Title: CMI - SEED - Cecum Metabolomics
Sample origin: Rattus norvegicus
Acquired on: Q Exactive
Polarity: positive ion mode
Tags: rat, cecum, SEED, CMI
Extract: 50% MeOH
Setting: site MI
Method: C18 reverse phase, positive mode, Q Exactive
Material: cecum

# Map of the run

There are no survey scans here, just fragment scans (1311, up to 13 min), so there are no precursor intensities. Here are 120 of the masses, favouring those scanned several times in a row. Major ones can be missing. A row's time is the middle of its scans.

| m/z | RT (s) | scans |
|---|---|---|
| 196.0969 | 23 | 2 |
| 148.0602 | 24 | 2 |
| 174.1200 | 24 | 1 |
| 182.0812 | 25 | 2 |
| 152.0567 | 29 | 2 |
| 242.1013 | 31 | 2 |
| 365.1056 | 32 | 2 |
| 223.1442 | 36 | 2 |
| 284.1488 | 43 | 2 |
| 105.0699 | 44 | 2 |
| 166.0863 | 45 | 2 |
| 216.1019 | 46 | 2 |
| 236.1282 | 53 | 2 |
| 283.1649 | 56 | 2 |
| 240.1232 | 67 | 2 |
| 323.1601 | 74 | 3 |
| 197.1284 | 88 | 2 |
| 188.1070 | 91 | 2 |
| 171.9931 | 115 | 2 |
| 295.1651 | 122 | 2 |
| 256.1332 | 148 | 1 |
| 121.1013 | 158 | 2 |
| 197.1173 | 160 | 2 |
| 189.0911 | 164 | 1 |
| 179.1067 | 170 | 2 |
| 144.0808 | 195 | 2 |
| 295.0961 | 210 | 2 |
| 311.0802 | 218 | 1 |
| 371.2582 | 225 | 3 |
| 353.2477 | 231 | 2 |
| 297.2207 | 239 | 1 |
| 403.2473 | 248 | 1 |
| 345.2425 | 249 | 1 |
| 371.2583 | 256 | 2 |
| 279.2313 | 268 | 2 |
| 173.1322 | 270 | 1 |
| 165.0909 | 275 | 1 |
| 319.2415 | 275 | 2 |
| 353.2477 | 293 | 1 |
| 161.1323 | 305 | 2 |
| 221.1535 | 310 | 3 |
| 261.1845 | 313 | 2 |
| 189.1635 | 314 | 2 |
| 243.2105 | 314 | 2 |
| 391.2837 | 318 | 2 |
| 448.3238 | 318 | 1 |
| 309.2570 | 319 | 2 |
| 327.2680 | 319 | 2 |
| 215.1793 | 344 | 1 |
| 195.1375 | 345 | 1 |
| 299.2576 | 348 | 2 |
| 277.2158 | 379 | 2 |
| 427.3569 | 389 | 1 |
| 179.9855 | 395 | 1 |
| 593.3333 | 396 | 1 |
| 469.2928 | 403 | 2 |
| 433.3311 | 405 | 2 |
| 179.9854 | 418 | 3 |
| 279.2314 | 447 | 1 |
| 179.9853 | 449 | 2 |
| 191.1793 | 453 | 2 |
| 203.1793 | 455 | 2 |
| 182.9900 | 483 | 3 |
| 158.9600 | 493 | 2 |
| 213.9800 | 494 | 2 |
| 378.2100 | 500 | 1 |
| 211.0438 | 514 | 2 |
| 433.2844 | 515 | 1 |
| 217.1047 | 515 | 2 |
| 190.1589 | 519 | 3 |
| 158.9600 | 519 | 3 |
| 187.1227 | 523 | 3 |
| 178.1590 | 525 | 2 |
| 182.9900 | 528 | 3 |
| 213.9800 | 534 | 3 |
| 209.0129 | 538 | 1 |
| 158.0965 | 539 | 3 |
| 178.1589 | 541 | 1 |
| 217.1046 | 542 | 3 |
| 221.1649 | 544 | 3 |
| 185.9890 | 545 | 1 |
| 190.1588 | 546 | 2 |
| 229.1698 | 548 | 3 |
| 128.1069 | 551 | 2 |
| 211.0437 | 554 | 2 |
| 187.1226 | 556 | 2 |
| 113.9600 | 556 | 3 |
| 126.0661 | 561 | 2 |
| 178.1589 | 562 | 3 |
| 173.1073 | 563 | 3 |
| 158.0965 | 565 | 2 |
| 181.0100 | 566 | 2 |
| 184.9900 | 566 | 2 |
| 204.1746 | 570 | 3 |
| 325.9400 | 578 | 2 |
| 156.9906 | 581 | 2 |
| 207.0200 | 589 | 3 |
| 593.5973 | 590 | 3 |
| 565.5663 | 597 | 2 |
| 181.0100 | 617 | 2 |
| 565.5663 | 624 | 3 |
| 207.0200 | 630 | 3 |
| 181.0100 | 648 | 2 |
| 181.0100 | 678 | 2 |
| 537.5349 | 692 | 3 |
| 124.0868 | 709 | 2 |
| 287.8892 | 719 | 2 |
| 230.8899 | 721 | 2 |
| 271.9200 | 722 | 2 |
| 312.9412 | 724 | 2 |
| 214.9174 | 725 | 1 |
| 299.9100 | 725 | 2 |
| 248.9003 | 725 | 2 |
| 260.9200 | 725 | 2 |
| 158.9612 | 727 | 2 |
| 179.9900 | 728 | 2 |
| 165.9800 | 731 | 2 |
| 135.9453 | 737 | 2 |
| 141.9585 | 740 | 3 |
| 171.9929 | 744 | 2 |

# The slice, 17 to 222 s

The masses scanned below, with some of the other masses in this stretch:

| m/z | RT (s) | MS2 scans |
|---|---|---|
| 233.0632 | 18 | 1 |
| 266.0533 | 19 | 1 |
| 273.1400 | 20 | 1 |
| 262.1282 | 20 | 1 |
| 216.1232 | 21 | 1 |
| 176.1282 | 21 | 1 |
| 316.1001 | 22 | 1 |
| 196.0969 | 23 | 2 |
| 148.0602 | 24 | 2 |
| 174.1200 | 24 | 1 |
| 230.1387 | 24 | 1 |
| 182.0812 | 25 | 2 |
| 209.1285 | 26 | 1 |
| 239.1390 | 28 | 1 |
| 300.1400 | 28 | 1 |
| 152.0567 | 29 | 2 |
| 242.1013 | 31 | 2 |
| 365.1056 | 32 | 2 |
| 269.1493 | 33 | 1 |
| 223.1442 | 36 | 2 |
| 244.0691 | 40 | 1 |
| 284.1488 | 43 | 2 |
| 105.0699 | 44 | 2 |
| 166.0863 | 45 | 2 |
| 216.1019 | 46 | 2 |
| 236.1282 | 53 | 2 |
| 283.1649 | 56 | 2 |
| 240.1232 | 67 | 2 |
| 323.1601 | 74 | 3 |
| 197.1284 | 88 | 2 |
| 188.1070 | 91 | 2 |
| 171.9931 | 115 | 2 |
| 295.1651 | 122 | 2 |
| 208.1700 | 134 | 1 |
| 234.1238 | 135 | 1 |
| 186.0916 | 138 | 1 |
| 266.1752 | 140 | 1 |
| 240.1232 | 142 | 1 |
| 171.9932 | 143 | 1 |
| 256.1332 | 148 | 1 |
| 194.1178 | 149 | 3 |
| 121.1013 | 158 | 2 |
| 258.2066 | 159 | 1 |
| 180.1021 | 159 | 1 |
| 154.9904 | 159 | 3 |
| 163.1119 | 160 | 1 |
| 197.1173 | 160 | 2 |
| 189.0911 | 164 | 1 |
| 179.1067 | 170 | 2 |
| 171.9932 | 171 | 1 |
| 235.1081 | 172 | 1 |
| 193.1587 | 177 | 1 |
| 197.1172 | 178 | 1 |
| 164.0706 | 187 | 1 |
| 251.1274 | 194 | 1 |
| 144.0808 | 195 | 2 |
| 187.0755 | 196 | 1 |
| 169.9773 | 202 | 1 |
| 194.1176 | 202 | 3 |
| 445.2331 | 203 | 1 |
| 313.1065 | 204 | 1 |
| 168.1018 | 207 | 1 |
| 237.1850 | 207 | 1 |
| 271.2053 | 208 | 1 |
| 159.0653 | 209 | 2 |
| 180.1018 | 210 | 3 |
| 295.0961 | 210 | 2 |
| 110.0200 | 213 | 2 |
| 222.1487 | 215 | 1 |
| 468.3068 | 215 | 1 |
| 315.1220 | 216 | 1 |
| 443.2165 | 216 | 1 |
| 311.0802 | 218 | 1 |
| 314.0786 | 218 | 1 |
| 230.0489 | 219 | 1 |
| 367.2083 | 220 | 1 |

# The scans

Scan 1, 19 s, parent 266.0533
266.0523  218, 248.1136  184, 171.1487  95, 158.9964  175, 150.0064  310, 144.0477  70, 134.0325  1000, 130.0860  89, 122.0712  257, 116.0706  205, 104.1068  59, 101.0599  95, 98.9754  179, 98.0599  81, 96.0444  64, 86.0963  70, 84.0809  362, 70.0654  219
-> Low-mass fragments fit 130.0860 C6H12NO2+, 122.0712 C6H8N3+, 116.0706 C5H10NO2+, 101.0599 C5H9O2+, 98.0599 C5H8NO+, 96.0444 C5H6NO+, 86.0963 C5H12N+, 84.0809 C5H10N+, 70.0654 C4H8N+. Often a marker: 84.0809 (lysine or pipecolate immonium), 70.0654 (proline immonium); isomers are possible. Formula candidates: C7H13N3O6P+, score 0.15.

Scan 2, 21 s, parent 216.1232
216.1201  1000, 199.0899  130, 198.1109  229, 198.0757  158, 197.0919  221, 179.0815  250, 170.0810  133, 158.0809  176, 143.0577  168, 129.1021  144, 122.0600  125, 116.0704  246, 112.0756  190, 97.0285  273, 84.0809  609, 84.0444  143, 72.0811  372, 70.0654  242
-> Neutral losses: C2H6O to 170.0810, C5H8O4 to 84.0809, C6H10O4 to 70.0654. Formula candidates: C10H18NO4+, score 0.77. If right, neutral C10H17NO4, [M+H]+. Under C10H18NO4+: fragments: 170.0810 C8H12NO3+, 158.0809 C7H12NO3+, 122.0600 C7H8NO+, 116.0704 C5H10NO2+, 112.0756 C6H10NO+, 97.0285 C5H5O2+, 84.0809 C5H10N+, 84.0444 C4H6NO+, 72.0811 C4H10N+, 70.0654 C4H8N+.

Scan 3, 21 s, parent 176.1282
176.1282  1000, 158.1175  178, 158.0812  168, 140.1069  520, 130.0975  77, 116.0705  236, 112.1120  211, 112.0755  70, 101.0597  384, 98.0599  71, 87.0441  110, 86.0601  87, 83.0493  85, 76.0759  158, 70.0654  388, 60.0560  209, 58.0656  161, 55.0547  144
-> Tentatively 5-(2-hydroxypropylamino)pentanoic acid, CC(O)CNCCCCC(=O)O (C8H17NO3, [M+H]+). Estimated probability 0.61.
Annotated peaks:
55.0547: C4H7+ (loss of C4H11NO3)
58.0656: C3H8N+ (loss of C5H10O3)
70.0654: C4H8N+ (loss of C4H10O3)
76.0759: C3H10NO+ (loss of C5H8O2)
83.0493: C5H7O+
86.0601: C4H8NO+ (loss of C4H10O2)
87.0441: C4H7O2+ (loss of C4H11NO)
98.0599: C5H8NO+
101.0597: C5H9O2+ (loss of C3H9NO)
112.0755: C6H10NO+
112.1120: C7H14N+ (loss of CH2O2 + H2O)
116.0705: C5H10NO2+ (loss of C3H8O)
140.1069: C8H14NO+ (loss of 2 H2O)
158.1175: C8H16NO2+ (loss of H2O)
176.1282: C8H18NO3+ precursor
Chance of each structure for C8H17NO3 [M+H]+:
5-(2-hydroxypropylamino)pentanoic acid, CC(O)CNCCCCC(=O)O (0.61)
5-(3-hydroxypropylamino)pentanoic acid, O=C(O)CCCCNCCCO (0.09)
none of these (0.30)

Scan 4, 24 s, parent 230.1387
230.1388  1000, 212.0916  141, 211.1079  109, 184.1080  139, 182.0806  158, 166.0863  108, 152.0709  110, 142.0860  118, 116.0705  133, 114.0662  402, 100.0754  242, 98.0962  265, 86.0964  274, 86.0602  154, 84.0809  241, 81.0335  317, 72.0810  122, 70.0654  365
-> Ion formula C11H20NO4+; adduct and structure open. Estimated probability 0.94.
Annotated peaks:
70.0654: C4H8N+ (loss of C7H12O4)
72.0810: C4H10N+ (loss of C7H10O4)
81.0335: C5H5O+ (loss of C6H15NO3)
84.0809: C5H10N+ (loss of C6H10O4)
86.0602: C4H8NO+ (loss of C7H12O3)
86.0964: C5H12N+ (loss of C6H8O4)
98.0962: C6H12N+ (loss of C5H8O4)
100.0754: C5H10NO+ (loss of C6H10O3)
142.0860: C7H12NO2+ (loss of C4H8O2)
152.0709: C8H10NO2+
166.0863: C9H12NO2+
182.0806: C9H12NO3+
230.1388: C11H20NO4+ precursor

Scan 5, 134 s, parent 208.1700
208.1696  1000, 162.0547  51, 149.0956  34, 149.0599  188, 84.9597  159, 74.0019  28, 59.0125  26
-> Neutral losses: C3H9N to 149.0956.

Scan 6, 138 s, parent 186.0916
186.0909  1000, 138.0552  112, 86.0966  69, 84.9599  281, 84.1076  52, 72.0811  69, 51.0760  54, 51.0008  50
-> Tentative composition C12H12NO+. May be an in-source fragment.

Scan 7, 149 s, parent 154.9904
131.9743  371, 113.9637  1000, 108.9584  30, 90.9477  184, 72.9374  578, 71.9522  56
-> Reads as inorganic or metal-containing ion. Estimated probability 0.80.

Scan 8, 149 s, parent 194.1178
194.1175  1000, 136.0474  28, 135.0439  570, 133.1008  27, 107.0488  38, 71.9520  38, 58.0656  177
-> Tentatively (4-carboxyphenyl)methyl-trimethylazanium, C[N+](C)(C)Cc1ccc(C(=O)O)cc1 (C11H16NO2, [M]+). Estimated probability 0.57.
Annotated peaks:
58.0656: C3H8N+ (loss of C8H8O2)
107.0488: C7H7O+ (loss of C4H9NO)
133.1008: C10H13+ (loss of CH3NO2)
135.0439: C8H7O2+ (loss of C3H9N)
194.1175: C11H16NO2+ precursor
Chance of each structure for C11H16NO2 [M]+:
(4-carboxyphenyl)methyl-trimethylazanium, C[N+](C)(C)Cc1ccc(C(=O)O)cc1 (0.57)
(3-carboxyphenyl)methyl-trimethylazanium, C[N+](C)(C)Cc1cccc(C(=O)O)c1 (0.06)
none of these (0.37)

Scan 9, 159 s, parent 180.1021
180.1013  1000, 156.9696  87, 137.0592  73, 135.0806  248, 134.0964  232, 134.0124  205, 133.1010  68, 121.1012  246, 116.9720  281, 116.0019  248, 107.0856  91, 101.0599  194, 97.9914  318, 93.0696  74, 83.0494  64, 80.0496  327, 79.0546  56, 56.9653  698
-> Ion formula C10H14NO2+; adduct and structure open. A better scan would help confirm this.

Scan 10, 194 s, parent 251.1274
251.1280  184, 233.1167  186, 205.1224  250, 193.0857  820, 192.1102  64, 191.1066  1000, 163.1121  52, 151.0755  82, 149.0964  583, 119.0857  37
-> C14H19O4+; most likely C14H18O4 as [M+H]+. No structure assigned. Estimated probability 0.95.
Annotated peaks:
149.0964: C10H13O+ (loss of C4H6O3)
151.0755: C9H11O2+ (loss of C5H8O2)
163.1121: C11H15O+ (loss of C3H4O3)
191.1066: C12H15O2+ (loss of C2H4O2)
193.0857: C11H13O3+ (loss of C3H6O)
205.1224: C13H17O2+ (loss of CH2O2)
233.1167: C14H17O3+ (loss of H2O)
251.1280: C14H19O4+ precursor

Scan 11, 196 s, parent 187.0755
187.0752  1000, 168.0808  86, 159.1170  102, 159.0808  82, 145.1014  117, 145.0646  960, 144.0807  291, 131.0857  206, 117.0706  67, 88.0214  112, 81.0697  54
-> Ion formula C12H11O2+; adduct and structure open. Estimated probability 0.99.
Annotated peaks:
117.0706: C9H9+ (loss of C3H2O2)
131.0857: C10H11+ (loss of C2O2)
145.0646: C10H9O+ (loss of C2H2O)
159.0808: C11H11O+ (loss of CO)
187.0752: C12H11O2+ precursor

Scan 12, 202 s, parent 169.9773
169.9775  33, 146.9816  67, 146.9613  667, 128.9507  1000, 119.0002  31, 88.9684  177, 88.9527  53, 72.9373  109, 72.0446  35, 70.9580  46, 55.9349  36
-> Reads as inorganic or metal-containing ion. Estimated probability 0.80.

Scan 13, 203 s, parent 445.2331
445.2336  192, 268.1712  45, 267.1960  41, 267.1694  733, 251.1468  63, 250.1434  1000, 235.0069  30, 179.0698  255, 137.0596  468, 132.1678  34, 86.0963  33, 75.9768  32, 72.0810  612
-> Tentatively JBIR-94, COc1cc(CCC(=O)NCCCCNC(=O)CCc2ccc(O)c(OC)c2)ccc1O (C24H32N2O6, [M+H]+). Estimated probability 0.70. Likely class: Phenols.
Annotated peaks:
72.0810: C4H10N+
137.0596: C8H9O2+
179.0698: C10H11O3+
250.1434: C14H20NO3+ (loss of C10H13NO3)
267.1694: C14H23N2O3+ (loss of C10H10O3)
267.1960: C16H27O3+ (loss of C8H6N2O3)
445.2336: C24H33N2O6+ precursor
Chance of each structure for C24H32N2O6 [M+H]+:
JBIR-94, COc1cc(CCC(=O)NCCCCNC(=O)CCc2ccc(O)c(OC)c2)ccc1O (0.70)
none of these (0.30)

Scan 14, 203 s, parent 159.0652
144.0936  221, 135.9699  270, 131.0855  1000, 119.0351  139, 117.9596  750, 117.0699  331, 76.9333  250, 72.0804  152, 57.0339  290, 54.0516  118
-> Tentative composition C7H11O4+. A better scan would help confirm this.

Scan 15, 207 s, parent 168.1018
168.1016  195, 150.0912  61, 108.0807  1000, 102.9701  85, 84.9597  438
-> C9H14NO2+; most likely C9H13NO2 as [M+H]+. No structure assigned. Estimated probability 0.99.
Annotated peaks:
108.0807: C7H10N+ (loss of C2H4O2)
150.0912: C9H12NO+ (loss of H2O)
168.1016: C9H14NO2+ precursor

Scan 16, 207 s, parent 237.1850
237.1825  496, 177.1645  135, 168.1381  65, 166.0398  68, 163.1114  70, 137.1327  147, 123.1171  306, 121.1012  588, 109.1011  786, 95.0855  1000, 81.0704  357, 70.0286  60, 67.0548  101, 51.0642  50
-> Ion formula C15H25O2+; adduct and structure open. Estimated probability 1.00.
Annotated peaks:
67.0548: C5H7+ (loss of C10H18O2)
81.0704: C6H9+ (loss of C9H16O2)
95.0855: C7H11+ (loss of C8H14O2)
109.1011: C8H13+ (loss of C7H12O2)
121.1012: C9H13+ (loss of C6H12O2)
123.1171: C9H15+ (loss of C6H10O2)
137.1327: C10H17+ (loss of C5H8O2)
163.1114: C11H15O+ (loss of C4H10O)
177.1645: C13H21+ (loss of C2H4O2)
237.1825: C15H25O2+ precursor

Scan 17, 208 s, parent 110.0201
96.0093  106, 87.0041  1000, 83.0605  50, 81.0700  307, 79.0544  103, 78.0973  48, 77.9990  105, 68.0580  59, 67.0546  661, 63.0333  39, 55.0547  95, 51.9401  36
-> Reads as inorganic or metal-containing ion. A better scan would help confirm this. Estimated probability 0.90.

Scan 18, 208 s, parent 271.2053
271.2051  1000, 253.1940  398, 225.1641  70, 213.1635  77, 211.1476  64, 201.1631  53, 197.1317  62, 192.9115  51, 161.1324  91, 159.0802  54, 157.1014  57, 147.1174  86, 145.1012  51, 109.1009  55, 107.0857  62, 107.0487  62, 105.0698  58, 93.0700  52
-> Ion formula C19H27O+; adduct and structure open. Estimated probability 1.00.
Annotated peaks:
93.0700: C7H9+ (loss of C12H18O)
105.0698: C8H9+ (loss of C11H18O)
107.0487: C7H7O+ (loss of C12H20)
107.0857: C8H11+ (loss of C11H16O)
109.1009: C8H13+ (loss of C11H14O)
145.1012: C11H13+ (loss of C8H14O)
147.1174: C11H15+ (loss of C8H12O)
157.1014: C12H13+ (loss of C7H14O)
159.0802: C11H11O+ (loss of C8H16)
161.1324: C12H17+ (loss of C7H10O)
197.1317: C15H17+ (loss of C4H10O)
201.1631: C15H21+ (loss of C4H6O)
211.1476: C16H19+ (loss of C3H8O)
213.1635: C16H21+ (loss of C3H6O)
225.1641: C17H21+ (loss of C2H6O)
271.2051: C19H27O+ precursor
Chance of each structure for C19H26O [M+H]+:
CC12CCC3C(C=CC4=CCCCC43C)C1CCC2=O (0.26)
CC12CCC=C1C1=C(CC2)C2(C)CCC(=O)CC2CC1 (in silico) (0.03)
none of these (0.71)

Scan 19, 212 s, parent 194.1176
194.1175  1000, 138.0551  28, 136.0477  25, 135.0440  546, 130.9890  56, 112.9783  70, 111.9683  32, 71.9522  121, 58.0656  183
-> [M]+ of C11H16NO2; a weak lead is (4-carboxyphenyl)methyl-trimethylazanium, C[N+](C)(C)Cc1ccc(C(=O)O)cc1 or something close to it. Estimated probability 0.51.
Annotated peaks:
58.0656: C3H8N+ (loss of C8H8O2)
135.0440: C8H7O2+ (loss of C3H9N)
138.0551: C7H8NO2+ (loss of C4H8)
194.1175: C11H16NO2+ precursor
Chance of each structure for C11H16NO2 [M]+:
(4-carboxyphenyl)methyl-trimethylazanium, C[N+](C)(C)Cc1ccc(C(=O)O)cc1 (0.30)
(3-carboxyphenyl)methyl-trimethylazanium, C[N+](C)(C)Cc1cccc(C(=O)O)c1 (0.03)
none of these (0.67)

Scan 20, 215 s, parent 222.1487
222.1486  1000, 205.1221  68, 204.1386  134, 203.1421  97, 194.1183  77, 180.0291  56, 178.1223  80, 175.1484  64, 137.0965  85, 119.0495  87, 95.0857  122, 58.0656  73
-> Ion formula C13H20NO2+; adduct and structure open. Estimated probability 0.95.
Annotated peaks:
58.0656: C3H8N+ (loss of C10H12O2)
95.0857: C7H11+ (loss of C6H9NO2)
119.0495: C8H7O+ (loss of C5H13NO)
137.0965: C9H13O+ (loss of C4H7NO)
178.1223: C11H16NO+ (loss of C2H4O)
194.1183: C11H16NO2+ (loss of C2H4)
204.1386: C13H18NO+ (loss of H2O)
205.1221: C13H17O2+ (loss of NH3)
222.1486: C13H20NO2+ precursor

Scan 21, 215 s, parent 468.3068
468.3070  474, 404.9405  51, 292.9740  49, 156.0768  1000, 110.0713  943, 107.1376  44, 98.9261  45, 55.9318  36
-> Tentative composition C24H42N3O6+. Estimated probability 0.88. Likely class: Carboxylic acids and derivatives.
Annotated peaks:
110.0713: C5H8N3+
156.0768: C6H10N3O2+
468.3070: C24H42N3O6+ precursor
Chance of each structure for C24H41N3O6 [M+H]+:
CCCCCCCCC1OOC(CCCCCCCC(=O)NC(Cc2cnc[nH]2)C(=O)O)O1 (in silico) (0.11)
none of these (0.89)

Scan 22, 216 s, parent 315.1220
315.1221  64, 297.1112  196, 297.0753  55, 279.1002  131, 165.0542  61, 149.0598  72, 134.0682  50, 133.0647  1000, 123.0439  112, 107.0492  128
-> C18H19O5+; most likely C18H18O5 as [M+H]+. No structure assigned. Estimated probability 0.98. Likely class: Furanoid lignans.
Annotated peaks:
107.0492: C7H7O+
123.0439: C7H7O2+ (loss of C11H12O3)
133.0647: C9H9O+ (loss of C9H10O4)
149.0598: C9H9O2+ (loss of C9H10O3)
165.0542: C9H9O3+ (loss of C9H10O2)
297.1112: C18H17O4+ (loss of H2O)
315.1221: C18H19O5+ precursor
Chance of each structure for C18H18O5 [M+H]+:
5-Hydroxyenterolactone, O=C1OCC(Cc2cccc(O)c2)C1Cc1cc(O)cc(O)c1 (0.26)
4'-Hydroxyenterolactone, O=C1OCC(Cc2ccc(O)c(O)c2)C1Cc1cccc(O)c1 (0.10)
4-Hydroxyenterolactone, O=C1OCC(Cc2cccc(O)c2)C1Cc1ccc(O)c(O)c1 (0.08)
6'-Hydroxyenterolactone, O=C1OCC(Cc2cc(O)ccc2O)C1Cc1cccc(O)c1 (0.04)
6-Hydroxyenterolactone, O=C1OCC(Cc2cccc(O)c2)C1Cc1cc(O)ccc1O (0.04)
none of these (0.48)

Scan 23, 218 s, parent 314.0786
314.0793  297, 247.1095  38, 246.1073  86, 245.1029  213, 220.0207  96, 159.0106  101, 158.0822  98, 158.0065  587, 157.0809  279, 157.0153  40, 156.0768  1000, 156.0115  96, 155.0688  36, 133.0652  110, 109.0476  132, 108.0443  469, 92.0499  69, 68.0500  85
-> Low-mass fragments fit 156.0768 C6H10N3O2+, 108.0443 C6H6NO+, 92.0499 C6H6N+, 68.0500 C4H6N+.

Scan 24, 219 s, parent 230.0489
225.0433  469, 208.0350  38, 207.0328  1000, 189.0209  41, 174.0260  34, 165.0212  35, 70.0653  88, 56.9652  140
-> Reads as siloxane background ion. Estimated probability 0.95.

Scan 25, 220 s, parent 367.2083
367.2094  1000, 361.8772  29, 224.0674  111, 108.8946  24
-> Tentative composition C18H32NaO6+. A better scan would help confirm this.

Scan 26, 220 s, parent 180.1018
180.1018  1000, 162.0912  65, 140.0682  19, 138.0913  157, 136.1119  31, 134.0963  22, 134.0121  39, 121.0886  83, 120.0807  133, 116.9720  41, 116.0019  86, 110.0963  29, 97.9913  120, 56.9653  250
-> Ion formula C10H14NO2+; adduct and structure open.

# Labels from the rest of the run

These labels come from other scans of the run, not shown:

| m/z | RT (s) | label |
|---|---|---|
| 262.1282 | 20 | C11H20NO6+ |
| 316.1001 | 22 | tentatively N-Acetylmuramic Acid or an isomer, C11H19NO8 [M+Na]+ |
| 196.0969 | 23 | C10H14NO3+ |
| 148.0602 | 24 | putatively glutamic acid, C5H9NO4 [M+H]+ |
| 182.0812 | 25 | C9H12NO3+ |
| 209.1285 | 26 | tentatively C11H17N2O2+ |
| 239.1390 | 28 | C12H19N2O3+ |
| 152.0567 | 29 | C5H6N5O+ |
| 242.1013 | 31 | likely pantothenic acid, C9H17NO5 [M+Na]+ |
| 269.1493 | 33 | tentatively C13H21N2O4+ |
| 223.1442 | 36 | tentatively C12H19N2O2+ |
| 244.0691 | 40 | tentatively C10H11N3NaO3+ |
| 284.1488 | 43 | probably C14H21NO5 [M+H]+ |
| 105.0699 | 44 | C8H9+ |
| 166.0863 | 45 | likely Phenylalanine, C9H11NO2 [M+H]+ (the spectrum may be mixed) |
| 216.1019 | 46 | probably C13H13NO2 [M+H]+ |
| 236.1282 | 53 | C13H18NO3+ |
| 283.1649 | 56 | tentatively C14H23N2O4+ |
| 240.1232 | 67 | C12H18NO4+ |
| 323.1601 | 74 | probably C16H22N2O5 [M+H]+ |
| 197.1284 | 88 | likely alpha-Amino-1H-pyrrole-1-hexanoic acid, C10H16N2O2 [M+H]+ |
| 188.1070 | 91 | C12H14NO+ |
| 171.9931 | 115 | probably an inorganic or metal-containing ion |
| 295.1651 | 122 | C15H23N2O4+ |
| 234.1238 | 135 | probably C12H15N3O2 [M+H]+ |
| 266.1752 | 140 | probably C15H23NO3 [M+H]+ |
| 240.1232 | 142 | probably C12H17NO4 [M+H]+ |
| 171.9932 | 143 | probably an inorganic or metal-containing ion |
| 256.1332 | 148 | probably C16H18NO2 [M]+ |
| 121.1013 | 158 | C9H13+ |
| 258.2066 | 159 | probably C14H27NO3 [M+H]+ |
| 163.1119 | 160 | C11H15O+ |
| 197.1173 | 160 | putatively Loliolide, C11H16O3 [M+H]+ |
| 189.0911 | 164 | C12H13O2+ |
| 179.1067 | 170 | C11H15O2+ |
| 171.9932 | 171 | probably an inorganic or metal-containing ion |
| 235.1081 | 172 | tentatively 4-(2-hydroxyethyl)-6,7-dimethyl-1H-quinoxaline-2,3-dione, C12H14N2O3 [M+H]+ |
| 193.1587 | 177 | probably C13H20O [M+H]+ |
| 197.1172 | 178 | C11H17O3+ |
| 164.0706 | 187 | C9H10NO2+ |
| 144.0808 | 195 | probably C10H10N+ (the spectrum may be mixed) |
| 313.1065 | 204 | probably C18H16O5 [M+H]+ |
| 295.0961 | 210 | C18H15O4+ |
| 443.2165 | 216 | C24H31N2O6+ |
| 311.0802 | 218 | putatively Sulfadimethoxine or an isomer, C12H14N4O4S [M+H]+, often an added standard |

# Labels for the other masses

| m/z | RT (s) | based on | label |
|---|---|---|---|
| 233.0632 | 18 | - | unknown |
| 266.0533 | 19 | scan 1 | unknown |
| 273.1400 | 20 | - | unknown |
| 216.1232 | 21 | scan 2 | unknown |
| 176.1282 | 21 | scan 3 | tentatively 5-(2-hydroxypropylamino)pentanoic acid, C8H17NO3 [M+H]+ |
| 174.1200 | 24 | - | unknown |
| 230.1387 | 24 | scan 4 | C11H20NO4+ |
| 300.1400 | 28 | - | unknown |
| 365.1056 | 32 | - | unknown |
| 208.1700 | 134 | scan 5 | unknown |
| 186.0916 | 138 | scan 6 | tentatively C12H12NO+ |
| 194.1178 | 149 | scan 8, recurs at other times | tentatively (4-carboxyphenyl)methyl-trimethylazanium, C11H16NO2 [M]+, usually a lab contaminant (perhaps background, or a peak's tail) |
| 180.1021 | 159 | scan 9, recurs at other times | probably C10H14NO2+ (perhaps background, or a peak's tail) |
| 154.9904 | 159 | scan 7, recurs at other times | probably an inorganic or metal-containing ion (perhaps background, or a peak's tail) |
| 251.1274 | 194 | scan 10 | probably C14H18O4 [M+H]+ |
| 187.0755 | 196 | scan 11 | C12H11O2+ |
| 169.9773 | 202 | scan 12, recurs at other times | probably an inorganic or metal-containing ion (perhaps background, or a peak's tail) |
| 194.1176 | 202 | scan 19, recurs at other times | tentatively (4-carboxyphenyl)methyl-trimethylazanium or an isomer, C11H16NO2 [M]+, usually a lab contaminant (perhaps background, or a peak's tail) |
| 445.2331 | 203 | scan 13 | tentatively JBIR-94, C24H32N2O6 [M+H]+ |
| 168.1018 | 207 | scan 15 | probably C9H13NO2 [M+H]+ |
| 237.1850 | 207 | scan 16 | C15H25O2+ |
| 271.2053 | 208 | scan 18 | C19H27O+ |
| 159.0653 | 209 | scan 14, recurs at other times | tentatively C7H11O4+ (perhaps background, or a peak's tail) |
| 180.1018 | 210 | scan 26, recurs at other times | probably C10H14NO2+ (perhaps background, or a peak's tail) |
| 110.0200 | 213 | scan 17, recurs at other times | probably an inorganic or metal-containing ion (perhaps background, or a peak's tail) |
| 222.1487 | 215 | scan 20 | C13H20NO2+ |
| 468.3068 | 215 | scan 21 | tentatively C24H42N3O6+ |
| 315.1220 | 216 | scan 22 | probably C18H18O5 [M+H]+ |
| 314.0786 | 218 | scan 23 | unknown |
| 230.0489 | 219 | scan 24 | probably a siloxane background ion |
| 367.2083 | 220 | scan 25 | tentatively C18H32NaO6+ |